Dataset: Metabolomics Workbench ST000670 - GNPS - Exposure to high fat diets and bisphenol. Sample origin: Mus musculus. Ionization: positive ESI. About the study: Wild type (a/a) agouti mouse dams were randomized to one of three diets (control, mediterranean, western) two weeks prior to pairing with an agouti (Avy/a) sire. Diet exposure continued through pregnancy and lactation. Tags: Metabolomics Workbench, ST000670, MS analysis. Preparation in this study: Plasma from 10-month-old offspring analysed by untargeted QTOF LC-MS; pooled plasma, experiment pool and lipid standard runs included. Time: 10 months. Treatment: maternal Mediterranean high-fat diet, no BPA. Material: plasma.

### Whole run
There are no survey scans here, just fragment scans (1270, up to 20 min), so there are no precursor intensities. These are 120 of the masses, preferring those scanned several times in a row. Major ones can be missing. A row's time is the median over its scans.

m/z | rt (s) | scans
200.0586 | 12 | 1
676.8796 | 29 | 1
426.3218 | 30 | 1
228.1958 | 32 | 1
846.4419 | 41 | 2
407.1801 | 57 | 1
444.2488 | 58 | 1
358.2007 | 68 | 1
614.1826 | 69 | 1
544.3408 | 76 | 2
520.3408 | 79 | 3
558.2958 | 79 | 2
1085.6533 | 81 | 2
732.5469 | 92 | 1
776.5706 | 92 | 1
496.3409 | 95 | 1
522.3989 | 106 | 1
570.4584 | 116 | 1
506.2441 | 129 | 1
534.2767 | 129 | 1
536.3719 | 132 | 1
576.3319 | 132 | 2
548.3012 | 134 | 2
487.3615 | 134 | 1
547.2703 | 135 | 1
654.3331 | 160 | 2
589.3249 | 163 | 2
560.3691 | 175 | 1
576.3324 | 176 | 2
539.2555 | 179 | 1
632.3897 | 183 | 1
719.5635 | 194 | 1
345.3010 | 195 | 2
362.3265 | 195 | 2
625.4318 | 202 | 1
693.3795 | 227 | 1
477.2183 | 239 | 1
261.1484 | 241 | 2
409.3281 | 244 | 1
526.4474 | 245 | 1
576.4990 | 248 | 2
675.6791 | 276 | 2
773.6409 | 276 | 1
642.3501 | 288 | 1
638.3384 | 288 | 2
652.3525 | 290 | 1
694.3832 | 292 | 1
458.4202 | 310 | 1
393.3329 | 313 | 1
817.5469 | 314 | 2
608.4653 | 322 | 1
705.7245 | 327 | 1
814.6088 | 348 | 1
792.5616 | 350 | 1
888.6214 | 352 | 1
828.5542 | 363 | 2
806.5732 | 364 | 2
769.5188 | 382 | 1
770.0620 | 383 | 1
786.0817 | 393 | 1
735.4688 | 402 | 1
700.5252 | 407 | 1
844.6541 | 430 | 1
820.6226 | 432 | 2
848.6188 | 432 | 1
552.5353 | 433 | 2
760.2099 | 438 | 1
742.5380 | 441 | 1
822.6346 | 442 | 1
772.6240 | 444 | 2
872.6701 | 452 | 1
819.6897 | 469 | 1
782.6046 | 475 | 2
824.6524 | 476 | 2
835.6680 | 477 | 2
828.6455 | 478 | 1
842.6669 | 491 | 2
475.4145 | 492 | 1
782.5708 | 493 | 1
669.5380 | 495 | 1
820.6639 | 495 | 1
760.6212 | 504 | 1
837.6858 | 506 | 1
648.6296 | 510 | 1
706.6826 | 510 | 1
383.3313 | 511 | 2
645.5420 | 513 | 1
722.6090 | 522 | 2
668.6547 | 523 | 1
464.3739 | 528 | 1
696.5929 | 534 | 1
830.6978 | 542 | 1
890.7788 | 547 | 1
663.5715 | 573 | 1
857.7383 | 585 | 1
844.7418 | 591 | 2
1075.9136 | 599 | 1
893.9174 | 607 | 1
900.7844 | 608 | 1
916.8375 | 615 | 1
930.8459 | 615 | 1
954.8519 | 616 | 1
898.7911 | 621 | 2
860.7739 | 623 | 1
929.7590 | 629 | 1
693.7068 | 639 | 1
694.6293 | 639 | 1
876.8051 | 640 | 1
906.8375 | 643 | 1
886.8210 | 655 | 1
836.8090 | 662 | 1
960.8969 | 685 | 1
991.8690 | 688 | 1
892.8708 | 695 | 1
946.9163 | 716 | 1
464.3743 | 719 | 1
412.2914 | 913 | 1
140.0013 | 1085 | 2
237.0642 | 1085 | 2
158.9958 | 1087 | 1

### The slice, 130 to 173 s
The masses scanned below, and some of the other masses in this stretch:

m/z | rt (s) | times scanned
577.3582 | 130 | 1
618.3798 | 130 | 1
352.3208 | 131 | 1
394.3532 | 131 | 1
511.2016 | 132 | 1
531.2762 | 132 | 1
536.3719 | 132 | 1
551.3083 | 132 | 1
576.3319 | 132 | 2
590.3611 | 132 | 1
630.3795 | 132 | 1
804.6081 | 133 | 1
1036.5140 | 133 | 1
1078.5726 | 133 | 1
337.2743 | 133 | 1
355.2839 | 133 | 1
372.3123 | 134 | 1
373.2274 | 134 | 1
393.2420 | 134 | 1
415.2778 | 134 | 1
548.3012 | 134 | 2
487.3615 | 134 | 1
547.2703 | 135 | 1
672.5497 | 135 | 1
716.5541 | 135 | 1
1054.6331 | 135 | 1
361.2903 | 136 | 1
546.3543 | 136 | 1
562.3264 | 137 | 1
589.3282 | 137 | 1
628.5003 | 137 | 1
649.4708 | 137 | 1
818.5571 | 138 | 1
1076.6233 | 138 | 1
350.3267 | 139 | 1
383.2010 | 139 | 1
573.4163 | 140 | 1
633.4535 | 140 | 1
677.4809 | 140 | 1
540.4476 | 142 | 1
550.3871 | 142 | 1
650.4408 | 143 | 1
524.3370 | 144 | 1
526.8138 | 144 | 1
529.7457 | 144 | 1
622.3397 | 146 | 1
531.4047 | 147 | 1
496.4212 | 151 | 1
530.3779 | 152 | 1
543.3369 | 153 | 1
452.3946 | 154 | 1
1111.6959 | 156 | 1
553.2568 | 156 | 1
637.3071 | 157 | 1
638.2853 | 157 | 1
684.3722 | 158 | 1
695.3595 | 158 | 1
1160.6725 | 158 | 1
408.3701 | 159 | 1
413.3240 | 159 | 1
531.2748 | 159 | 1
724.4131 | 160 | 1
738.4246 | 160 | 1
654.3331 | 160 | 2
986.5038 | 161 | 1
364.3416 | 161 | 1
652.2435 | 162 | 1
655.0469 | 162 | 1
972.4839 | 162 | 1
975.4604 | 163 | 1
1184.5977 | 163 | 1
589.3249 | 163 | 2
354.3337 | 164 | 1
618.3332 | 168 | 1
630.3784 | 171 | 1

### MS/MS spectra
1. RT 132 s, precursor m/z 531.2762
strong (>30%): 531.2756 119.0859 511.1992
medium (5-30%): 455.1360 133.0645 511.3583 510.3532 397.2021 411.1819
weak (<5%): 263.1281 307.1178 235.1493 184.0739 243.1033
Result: Tentative composition C33H39O6+. Another ion of the same compound would help confirm this.
Fragment ions:
- m/z 119.0859 C9H11+
- m/z 133.0645 C9H9O+
- m/z 263.1281 C15H19O4+
- m/z 307.1178 C16H19O6+
- m/z 397.2021 C24H29O5+
- m/z 411.1819 C24H27O6+
- m/z 531.2756 C33H39O6+ precursor

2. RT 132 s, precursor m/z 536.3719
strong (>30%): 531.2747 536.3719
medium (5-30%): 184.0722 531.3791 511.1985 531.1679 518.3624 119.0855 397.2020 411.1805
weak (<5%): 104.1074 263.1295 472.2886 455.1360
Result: The ion is C27H55NO7P+. Some main peaks are unassigned, so the spectrum may be mixed.

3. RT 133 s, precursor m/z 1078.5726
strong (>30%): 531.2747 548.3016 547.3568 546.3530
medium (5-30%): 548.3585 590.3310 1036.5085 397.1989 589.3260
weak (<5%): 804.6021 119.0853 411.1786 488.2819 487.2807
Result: Tentative composition C66H80NO12+. Another ion of the same compound would help confirm this. Some main peaks are unassigned, so the spectrum may be mixed.

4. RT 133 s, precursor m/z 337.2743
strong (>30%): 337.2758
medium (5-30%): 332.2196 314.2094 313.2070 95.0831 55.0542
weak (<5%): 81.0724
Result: Tentative composition C21H37O3+.

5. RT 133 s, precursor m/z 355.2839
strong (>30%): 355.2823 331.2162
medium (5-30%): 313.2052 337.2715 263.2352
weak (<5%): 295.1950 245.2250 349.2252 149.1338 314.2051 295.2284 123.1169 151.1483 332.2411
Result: Tentative composition C21H39O4+.

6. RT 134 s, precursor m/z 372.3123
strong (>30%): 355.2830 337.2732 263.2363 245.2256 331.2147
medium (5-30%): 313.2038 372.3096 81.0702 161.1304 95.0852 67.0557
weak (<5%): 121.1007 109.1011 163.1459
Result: [M+NH4]+ of MG 18:2, C21H38O4.
Fragment ions:
- m/z 81.0702 C6H9+
- m/z 95.0852 C7H11+
- m/z 109.1011 C8H13+
- m/z 121.1007 C9H13+
- m/z 245.2256 C18H29+
- m/z 263.2363 C18H31O+
- m/z 337.2732 C21H37O3+ (H2O + NH3 lost)
- m/z 355.2830 C21H39O4+ (NH3 lost)
- m/z 372.3096 C21H42NO4+ precursor

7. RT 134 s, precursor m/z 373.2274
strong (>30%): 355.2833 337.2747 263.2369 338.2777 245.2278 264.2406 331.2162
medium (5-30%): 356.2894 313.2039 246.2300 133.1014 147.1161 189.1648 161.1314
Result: Mass differences fit C2H2O to 331.2162. By mass alone: 133.1014 C10H13+.

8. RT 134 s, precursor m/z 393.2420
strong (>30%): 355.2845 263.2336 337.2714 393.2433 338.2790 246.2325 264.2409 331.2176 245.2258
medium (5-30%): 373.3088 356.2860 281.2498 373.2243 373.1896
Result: Comes out with scan 6, and together they fit one molecule, C21H38O4, as [M+NH4]+ there and [M+K]+ here. The ion is then C21H38KO4+.

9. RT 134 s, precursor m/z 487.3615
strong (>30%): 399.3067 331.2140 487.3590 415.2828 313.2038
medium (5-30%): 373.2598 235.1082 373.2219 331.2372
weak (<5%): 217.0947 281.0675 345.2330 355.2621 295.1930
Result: The ion is C25H52NaO7+. Another ion of the same compound would help confirm this.

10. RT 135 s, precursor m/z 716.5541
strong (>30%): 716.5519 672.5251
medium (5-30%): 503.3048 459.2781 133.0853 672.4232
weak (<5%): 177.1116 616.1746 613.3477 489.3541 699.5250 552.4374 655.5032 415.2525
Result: Tentative composition C36H78NO12+.

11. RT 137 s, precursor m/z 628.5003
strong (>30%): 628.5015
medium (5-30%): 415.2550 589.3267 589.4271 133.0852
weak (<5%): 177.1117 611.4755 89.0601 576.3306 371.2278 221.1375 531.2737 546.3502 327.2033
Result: [M+NH4]+ of C32H66O10; a weak lead is CCCCCCCCCCCCCCOCCOCCOCCOCCOCCOCCOCCOCCOCCO or something close to it. Likely class: Organooxygen compounds.
Structure candidates for C32H66O10 [M+NH4]+, most likely first:
- CCCCCCCCCCCCCCOCCOCCOCCOCCOCCOCCOCCOCCOCCO: 36%
- CCCCCCCCCCCCC(C)OCCOCCOCCOCCOCCOCCOCCOCCOCCO (in silico): 4%
- other: 60%
Fragment ions:
- m/z 89.0601 C4H9O2+
- m/z 133.0852 C6H13O3+
- m/z 177.1117 C8H17O4+
- m/z 221.1375 C10H21O5+
- m/z 371.2278 C16H35O9+
- m/z 415.2550 C18H39O10+
- m/z 611.4755 C32H67O10+ (NH3 lost)
- m/z 628.5015 C32H70NO10+ precursor

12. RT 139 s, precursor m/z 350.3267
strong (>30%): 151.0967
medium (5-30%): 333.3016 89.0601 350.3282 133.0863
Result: [M+NH4]+ of C19H40O4; a weak lead is 2-[2-(2-tridecoxyethoxy)ethoxy]ethanol, CCCCCCCCCCCCCOCCOCCOCCO or something close to it. Likely class: Organooxygen compounds.
Fragment ions:
- m/z 151.0967 C6H15O4+
- m/z 333.3016 C19H41O4+ (NH3 lost)
- m/z 350.3282 C19H44NO4+ precursor

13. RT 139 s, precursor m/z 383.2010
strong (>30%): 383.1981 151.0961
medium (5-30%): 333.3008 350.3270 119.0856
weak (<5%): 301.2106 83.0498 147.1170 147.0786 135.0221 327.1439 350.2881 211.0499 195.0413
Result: By mass alone: 147.1170 C11H15+, 119.0856 C9H11+.

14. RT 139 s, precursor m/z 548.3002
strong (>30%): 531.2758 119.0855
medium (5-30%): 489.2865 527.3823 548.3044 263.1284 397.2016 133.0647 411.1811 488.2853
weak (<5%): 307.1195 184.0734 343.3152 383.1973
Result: Tentative composition C33H42NO6+.
Fragment ions:
- m/z 119.0855 C9H11+
- m/z 133.0647 C9H9O+
- m/z 263.1284 C15H19O4+
- m/z 307.1195 C16H19O6+
- m/z 397.2016 C24H29O5+
- m/z 411.1811 C24H27O6+
- m/z 489.2865 C31H39NO4+•
- m/z 531.2758 C33H39O6+ (NH3 lost)
- m/z 548.3044 C33H42NO6+ precursor

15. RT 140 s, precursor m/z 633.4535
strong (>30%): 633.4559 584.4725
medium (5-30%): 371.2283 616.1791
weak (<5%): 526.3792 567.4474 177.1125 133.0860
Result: Comes out with scan 11, and together they fit one molecule, C32H66O10, as [M+NH4]+ there and [M+Na]+ here. So this ion is probably C32H66NaO10+.

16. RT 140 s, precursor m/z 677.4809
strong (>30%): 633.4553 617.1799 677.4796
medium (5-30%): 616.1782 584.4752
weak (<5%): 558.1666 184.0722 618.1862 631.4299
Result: Tentative composition C34H70NaO11+. Another ion of the same compound would help confirm this.

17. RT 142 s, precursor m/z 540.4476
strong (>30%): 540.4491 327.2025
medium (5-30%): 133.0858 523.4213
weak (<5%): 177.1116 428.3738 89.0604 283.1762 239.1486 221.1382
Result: C28H62NO8+; most likely C28H58O8 as [M+NH4]+. No structure assigned.
Structure candidates for C28H58O8 [M+NH4]+, most likely first:
- CCCCCCCCCCCCCCOCCOCCOCCOCCOCCOCCOCCO: 26%
- CCCCCCCCCCCCC(C)OCCOCCOCCOCCOCCOCCOCCO (in silico): 6%
- other: 68%
Fragment ions:
- m/z 327.2025 C14H31O8+
- m/z 428.3738 C25H50NO4+
- m/z 523.4213 C28H59O8+ (NH3 lost)
- m/z 540.4491 C28H62NO8+ precursor

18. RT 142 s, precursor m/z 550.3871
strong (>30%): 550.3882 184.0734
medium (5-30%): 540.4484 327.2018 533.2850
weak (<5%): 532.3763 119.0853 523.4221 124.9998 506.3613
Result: [M+H]+ of LPC 20:1, C28H56NO7P.
Fragment ions:
- m/z 119.0853 C9H11+
- m/z 184.0734 C5H15NO4P+
- m/z 532.3763 C28H55NO6P+ (H2O lost)
- m/z 550.3882 C28H57NO7P+ precursor

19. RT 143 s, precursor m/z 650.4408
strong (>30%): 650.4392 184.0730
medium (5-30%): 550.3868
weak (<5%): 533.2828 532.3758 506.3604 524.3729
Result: Tentatively the lipid PC 25:1;O (C33H64NO9P, [M+H]+).
Fragment ions:
- m/z 184.0730 C5H15NO4P+
- m/z 550.3868 C28H57NO7P+
- m/z 650.4392 C33H65NO9P+ precursor

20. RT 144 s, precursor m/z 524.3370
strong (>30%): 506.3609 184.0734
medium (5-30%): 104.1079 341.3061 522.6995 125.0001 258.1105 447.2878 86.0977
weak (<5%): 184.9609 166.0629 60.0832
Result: C25H51NO8P+; most likely C25H50NO8P as [M+H]+. No structure assigned.
Fragment ions:
- m/z 86.0977 C5H12N+
- m/z 104.1079 C5H14NO+
- m/z 125.0001 C2H6O4P+
- m/z 184.0734 C5H15NO4P+
- m/z 258.1105 C8H21NO6P+
- m/z 341.3061 C21H41O3+
- m/z 447.2878 C23H44O6P+ (C2H7NO2 lost)

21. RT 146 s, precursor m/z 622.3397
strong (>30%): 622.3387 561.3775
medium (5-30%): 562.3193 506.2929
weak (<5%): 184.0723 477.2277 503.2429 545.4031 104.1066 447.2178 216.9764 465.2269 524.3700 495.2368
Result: Mass differences fit C2H4O2 to 562.3193. By mass alone: 104.1066 C5H14NO+.

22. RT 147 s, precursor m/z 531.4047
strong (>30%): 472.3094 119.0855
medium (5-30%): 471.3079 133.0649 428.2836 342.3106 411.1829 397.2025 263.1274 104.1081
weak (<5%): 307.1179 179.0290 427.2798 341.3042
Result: By mass alone: 119.0855 C9H11+, 104.1081 C5H14NO+.

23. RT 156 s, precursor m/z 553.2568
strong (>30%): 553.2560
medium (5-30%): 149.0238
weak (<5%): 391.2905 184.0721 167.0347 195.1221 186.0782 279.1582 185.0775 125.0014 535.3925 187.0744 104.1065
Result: C33H38NaO6+; most likely C33H38O6 as [M+Na]+. No structure assigned. Another ion of the same compound would help confirm this.
Fragment ions:
- m/z 149.0238 C8H5O3+
- m/z 167.0347 C8H7O4+
- m/z 195.1221 C8H19O5+
- m/z 553.2560 C33H38NaO6+ precursor

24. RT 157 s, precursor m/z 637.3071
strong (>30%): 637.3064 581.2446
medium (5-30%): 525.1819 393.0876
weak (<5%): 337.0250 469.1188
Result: Tentative composition C33H51O8P2+. Another ion of the same compound would help confirm this.
Fragment ions:
- m/z 393.0876 C15H23O8P2+
- m/z 469.1188 C21H27O8P2+
- m/z 525.1819 C25H35O8P2+
- m/z 581.2446 C29H43O8P2+ (C4H8 lost)
- m/z 637.3064 C33H51O8P2+ precursor

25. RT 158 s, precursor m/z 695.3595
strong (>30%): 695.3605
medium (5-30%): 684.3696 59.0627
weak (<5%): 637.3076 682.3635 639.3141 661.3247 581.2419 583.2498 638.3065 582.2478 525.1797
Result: Tentative composition C35H57N2O8P2+. Another ion of the same compound would help confirm this.

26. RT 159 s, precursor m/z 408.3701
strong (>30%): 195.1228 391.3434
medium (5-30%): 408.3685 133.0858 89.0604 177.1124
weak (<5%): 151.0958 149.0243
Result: [M+NH4]+ of C22H46O5; a weak lead is 2-[2-[2-(2-tetradecoxyethoxy)ethoxy]ethoxy]ethanol, CCCCCCCCCCCCCCOCCOCCOCCOCCO or something close to it. Likely class: Organooxygen compounds.
Fragment ions:
- m/z 195.1228 C8H19O5+
- m/z 391.3434 C22H47O5+ (NH3 lost)
- m/z 408.3685 C22H50NO5+ precursor

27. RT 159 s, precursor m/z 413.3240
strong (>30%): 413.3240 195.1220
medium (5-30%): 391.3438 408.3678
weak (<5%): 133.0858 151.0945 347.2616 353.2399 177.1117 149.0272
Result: Comes out with scan 26, and together they fit one molecule, C22H46O5, as [M+NH4]+ there and [M+Na]+ here. That would make the ion C22H46NaO5+.

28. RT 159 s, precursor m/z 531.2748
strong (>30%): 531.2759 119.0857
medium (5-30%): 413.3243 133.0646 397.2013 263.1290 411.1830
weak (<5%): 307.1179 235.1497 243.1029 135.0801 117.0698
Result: Elutes with scan 23, and the two masses fit one molecule, C33H38O6, as [M+Na]+ there and [M+H]+ here. That would make the ion C33H39O6+.
Fragment ions:
- m/z 119.0857 C9H11+
- m/z 133.0646 C9H9O+
- m/z 235.1497 C18H19+
- m/z 263.1290 C15H19O4+
- m/z 307.1179 C16H19O6+
- m/z 397.2013 C24H29O5+
- m/z 411.1830 C24H27O6+
- m/z 531.2759 C33H39O6+ precursor

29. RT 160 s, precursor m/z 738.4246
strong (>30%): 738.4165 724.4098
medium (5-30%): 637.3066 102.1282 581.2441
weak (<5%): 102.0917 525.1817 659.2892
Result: By mass alone: 102.1282 C6H16N+. Ranked ion formulas (unconfirmed): C35H64NO15+, score 0.16.

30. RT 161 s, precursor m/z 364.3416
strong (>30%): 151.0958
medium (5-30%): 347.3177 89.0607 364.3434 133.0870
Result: Likely 2-[2-(2-tetradecoxyethoxy)ethoxy]ethanol, CCCCCCCCCCCCCCOCCOCCOCCO or a close isomer (C20H42O4, [M+NH4]+). Likely class: Organooxygen compounds.
Fragment ions:
- m/z 151.0958 C6H15O4+
- m/z 347.3177 C20H43O4+ (NH3 lost)
- m/z 364.3434 C20H46NO4+ precursor

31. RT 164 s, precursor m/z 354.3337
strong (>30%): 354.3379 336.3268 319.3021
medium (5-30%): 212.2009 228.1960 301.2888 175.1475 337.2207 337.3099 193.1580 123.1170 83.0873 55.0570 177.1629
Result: The ion is C22H44NO2+.
Fragment ions:
- m/z 123.1170 C9H15+
- m/z 175.1475 C13H19+
- m/z 177.1629 C13H21+
- m/z 193.1580 C13H21O+
- m/z 212.2009 C13H26NO+
- m/z 228.1960 C13H26NO2+
- m/z 301.2888 C22H37+ (2 H2O + NH3 lost)
- m/z 319.3021 C22H39O+ (H2O + NH3 lost)
- m/z 336.3268 C22H42NO+ (H2O lost)
- m/z 337.3099 C22H41O2+ (NH3 lost)
- m/z 354.3379 C22H44NO2+ precursor

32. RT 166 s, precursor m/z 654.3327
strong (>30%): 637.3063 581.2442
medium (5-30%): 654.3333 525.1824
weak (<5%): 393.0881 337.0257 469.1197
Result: [M+NH4]+ of C33H50O8P2; best candidate, uncertain: CC(C)(C)c1ccc(OP2(=O)OCC3(CO2)COP(=O)(Oc2ccc(C(C)(C)C)cc2C(C)(C)C)OC3)c(C(C)(C)C)c1.
Structure candidates for C33H50O8P2 [M+NH4]+, most likely first:
- CC(C)(C)c1ccc(OP2(=O)OCC3(CO2)COP(=O)(Oc2ccc(C(C)(C)C)cc2C(C)(C)C)OC3)c(C(C)(C)C)c1: 63%
- other: 37%
Fragment ions:
- m/z 393.0881 C15H23O8P2+
- m/z 525.1824 C25H35O8P2+
- m/z 581.2442 C29H43O8P2+ (C4H11N lost)
- m/z 637.3063 C33H51O8P2+ (NH3 lost)
- m/z 654.3333 C33H54NO8P2+ precursor

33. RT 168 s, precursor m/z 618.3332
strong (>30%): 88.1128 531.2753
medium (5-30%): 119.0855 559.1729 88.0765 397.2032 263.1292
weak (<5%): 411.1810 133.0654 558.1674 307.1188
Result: By mass alone: 119.0855 C9H11+, 88.1128 C5H14N+, 88.0765 C4H10NO+.

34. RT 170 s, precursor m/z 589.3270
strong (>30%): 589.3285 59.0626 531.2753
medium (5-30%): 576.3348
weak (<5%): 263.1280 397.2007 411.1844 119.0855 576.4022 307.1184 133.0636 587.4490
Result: Tentative composition C35H45N2O6+. Another ion of the same compound would help confirm this.

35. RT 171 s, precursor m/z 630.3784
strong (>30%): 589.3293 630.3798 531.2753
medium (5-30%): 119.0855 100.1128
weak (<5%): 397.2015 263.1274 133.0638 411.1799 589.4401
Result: By mass alone: 119.0855 C9H11+, 100.1128 C6H14N+.

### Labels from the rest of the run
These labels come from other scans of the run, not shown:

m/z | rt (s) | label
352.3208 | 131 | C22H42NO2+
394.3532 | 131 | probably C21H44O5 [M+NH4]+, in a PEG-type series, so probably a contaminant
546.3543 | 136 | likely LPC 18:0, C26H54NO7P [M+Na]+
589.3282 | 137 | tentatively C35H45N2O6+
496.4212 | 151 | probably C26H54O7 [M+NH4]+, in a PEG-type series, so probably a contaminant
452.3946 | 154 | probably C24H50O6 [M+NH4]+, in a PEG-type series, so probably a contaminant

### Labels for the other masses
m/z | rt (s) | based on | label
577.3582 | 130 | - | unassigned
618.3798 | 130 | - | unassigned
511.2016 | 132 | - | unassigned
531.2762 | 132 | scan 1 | tentatively C33H39O6+
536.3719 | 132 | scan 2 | probably C27H55NO7P+ (the spectrum may be mixed)
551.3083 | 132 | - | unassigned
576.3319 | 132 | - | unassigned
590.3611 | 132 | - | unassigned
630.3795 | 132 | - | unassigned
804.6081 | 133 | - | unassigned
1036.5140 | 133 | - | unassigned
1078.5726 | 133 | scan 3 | tentatively C66H80NO12+ (the spectrum may be mixed)
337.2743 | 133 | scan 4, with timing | probably [M+H-H2O]+ of the molecule that gives 372.3123 (MG 18:2)
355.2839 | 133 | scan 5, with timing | probably [M+H]+ of the molecule that gives 372.3123 (MG 18:2)
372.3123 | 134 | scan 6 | MG 18:2, C21H38O4 [M+NH4]+
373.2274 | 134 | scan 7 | unassigned
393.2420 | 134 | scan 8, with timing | probably [M+K]+ of the molecule that gives 372.3123 (MG 18:2)
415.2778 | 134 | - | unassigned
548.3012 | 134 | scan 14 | tentatively C33H42NO6+
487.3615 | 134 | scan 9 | probably C25H52NaO7+
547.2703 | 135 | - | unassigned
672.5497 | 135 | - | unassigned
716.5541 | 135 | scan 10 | tentatively C36H78NO12+
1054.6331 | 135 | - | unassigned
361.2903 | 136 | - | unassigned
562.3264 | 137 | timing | probably [M+K]+ of the molecule that gives 546.3543 (likely LPC 18:0)
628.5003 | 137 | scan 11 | tentatively CCCCCCCCCCCCCCOCCOCCOCCOCCOCCOCCOCCOCCOCCO or an isomer, C32H66O10 [M+NH4]+, usually a lab contaminant
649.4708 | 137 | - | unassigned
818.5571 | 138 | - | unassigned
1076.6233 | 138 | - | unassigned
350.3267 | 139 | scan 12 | tentatively 2-[2-(2-tridecoxyethoxy)ethoxy]ethanol or an isomer, C19H40O4 [M+NH4]+, usually a lab contaminant
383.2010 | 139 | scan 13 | unassigned
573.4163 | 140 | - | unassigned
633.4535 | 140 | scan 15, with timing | probably [M+Na]+ of the molecule that gives 628.5003 (tentatively CCCCCCCCCCCCCCOCCOCCOCCOCCOCCOCCOCCOCCOCCO or an isomer), usually a lab contaminant
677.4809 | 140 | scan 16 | tentatively C34H70NaO11+
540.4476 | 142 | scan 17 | probably C28H58O8 [M+NH4]+, in a PEG-type series, so probably a contaminant
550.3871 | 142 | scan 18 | LPC 20:1, C28H56NO7P [M+H]+
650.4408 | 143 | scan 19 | tentatively PC 25:1;O, C33H64NO9P [M+H]+
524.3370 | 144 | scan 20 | probably C25H50NO8P [M+H]+
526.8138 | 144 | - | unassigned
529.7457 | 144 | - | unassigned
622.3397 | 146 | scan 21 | unassigned
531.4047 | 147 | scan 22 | unassigned
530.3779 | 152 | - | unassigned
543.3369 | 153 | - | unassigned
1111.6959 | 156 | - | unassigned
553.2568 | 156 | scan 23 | probably C33H38O6 [M+Na]+
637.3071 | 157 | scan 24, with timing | probably [M+H]+ of the molecule that gives 654.3331 (C33H50O8P2), usually a lab contaminant
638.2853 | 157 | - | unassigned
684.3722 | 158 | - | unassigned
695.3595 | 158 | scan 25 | tentatively C35H57N2O8P2+
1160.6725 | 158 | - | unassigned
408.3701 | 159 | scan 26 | tentatively 2-[2-[2-(2-tetradecoxyethoxy)ethoxy]ethoxy]ethanol or an isomer, C22H46O5 [M+NH4]+, usually a lab contaminant
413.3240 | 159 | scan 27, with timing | probably [M+Na]+ of the molecule that gives 408.3701 (C22H46O5), usually a lab contaminant
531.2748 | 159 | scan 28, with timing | probably [M+H]+ of the molecule that gives 553.2568 (C33H38O6)
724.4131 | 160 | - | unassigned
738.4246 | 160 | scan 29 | unassigned
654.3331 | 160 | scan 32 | tentatively CC(C)(C)c1ccc(OP2(=O)OCC3(CO2)COP(=O)(Oc2ccc(C(C)(C)C)cc2C(C)(C)C)OC3)c(C(C)(C)C)c1, C33H50O8P2 [M+NH4]+, usually a lab contaminant
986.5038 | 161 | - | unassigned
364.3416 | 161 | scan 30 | likely 2-[2-(2-tetradecoxyethoxy)ethoxy]ethanol or an isomer, C20H42O4 [M+NH4]+, usually a lab contaminant
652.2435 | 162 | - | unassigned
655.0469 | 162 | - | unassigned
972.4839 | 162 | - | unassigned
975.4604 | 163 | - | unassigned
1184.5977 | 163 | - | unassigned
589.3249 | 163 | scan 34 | tentatively C35H45N2O6+
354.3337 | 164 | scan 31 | C22H44NO2+
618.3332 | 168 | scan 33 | unassigned
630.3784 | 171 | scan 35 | unassigned

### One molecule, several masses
- At 134 s, 4 masses probably come from one molecule, MG 18:2 (C21H38O4): 372.3123 [M+NH4]+, 355.2839 [M+H]+, 393.2420 [M+K]+ and 337.2743 [M+H-H2O]+.
- At 136 s, 2 masses probably come from one molecule, likely LPC 18:0 (C26H54NO7P): 546.3543 [M+Na]+ and 562.3264 [M+K]+.
- At 137 s, 2 masses probably come from one molecule, tentatively CCCCCCCCCCCCCCOCCOCCOCCOCCOCCOCCOCCOCCOCCO or an isomer (C32H66O10), usually a lab contaminant: 628.5003 [M+NH4]+ and 633.4535 [M+Na]+.
- At 156 s, 2 masses probably come from one molecule, C33H38O6: 553.2568 [M+Na]+ and 531.2748 [M+H]+.
- At 159 s, 2 masses probably come from one molecule, tentatively 2-[2-[2-(2-tetradecoxyethoxy)ethoxy]ethoxy]ethanol or an isomer (C22H46O5), usually a lab contaminant: 408.3701 [M+NH4]+ and 413.3240 [M+Na]+.
- At 160 s, 2 masses probably come from one molecule, tentatively CC(C)(C)c1ccc(OP2(=O)OCC3(CO2)COP(=O)(Oc2ccc(C(C)(C)C)cc2C(C)(C)C)OC3)c(C(C)(C)C)c1 (C33H50O8P2), usually a lab contaminant: 654.3331 [M+NH4]+ and 637.3071 [M+H]+.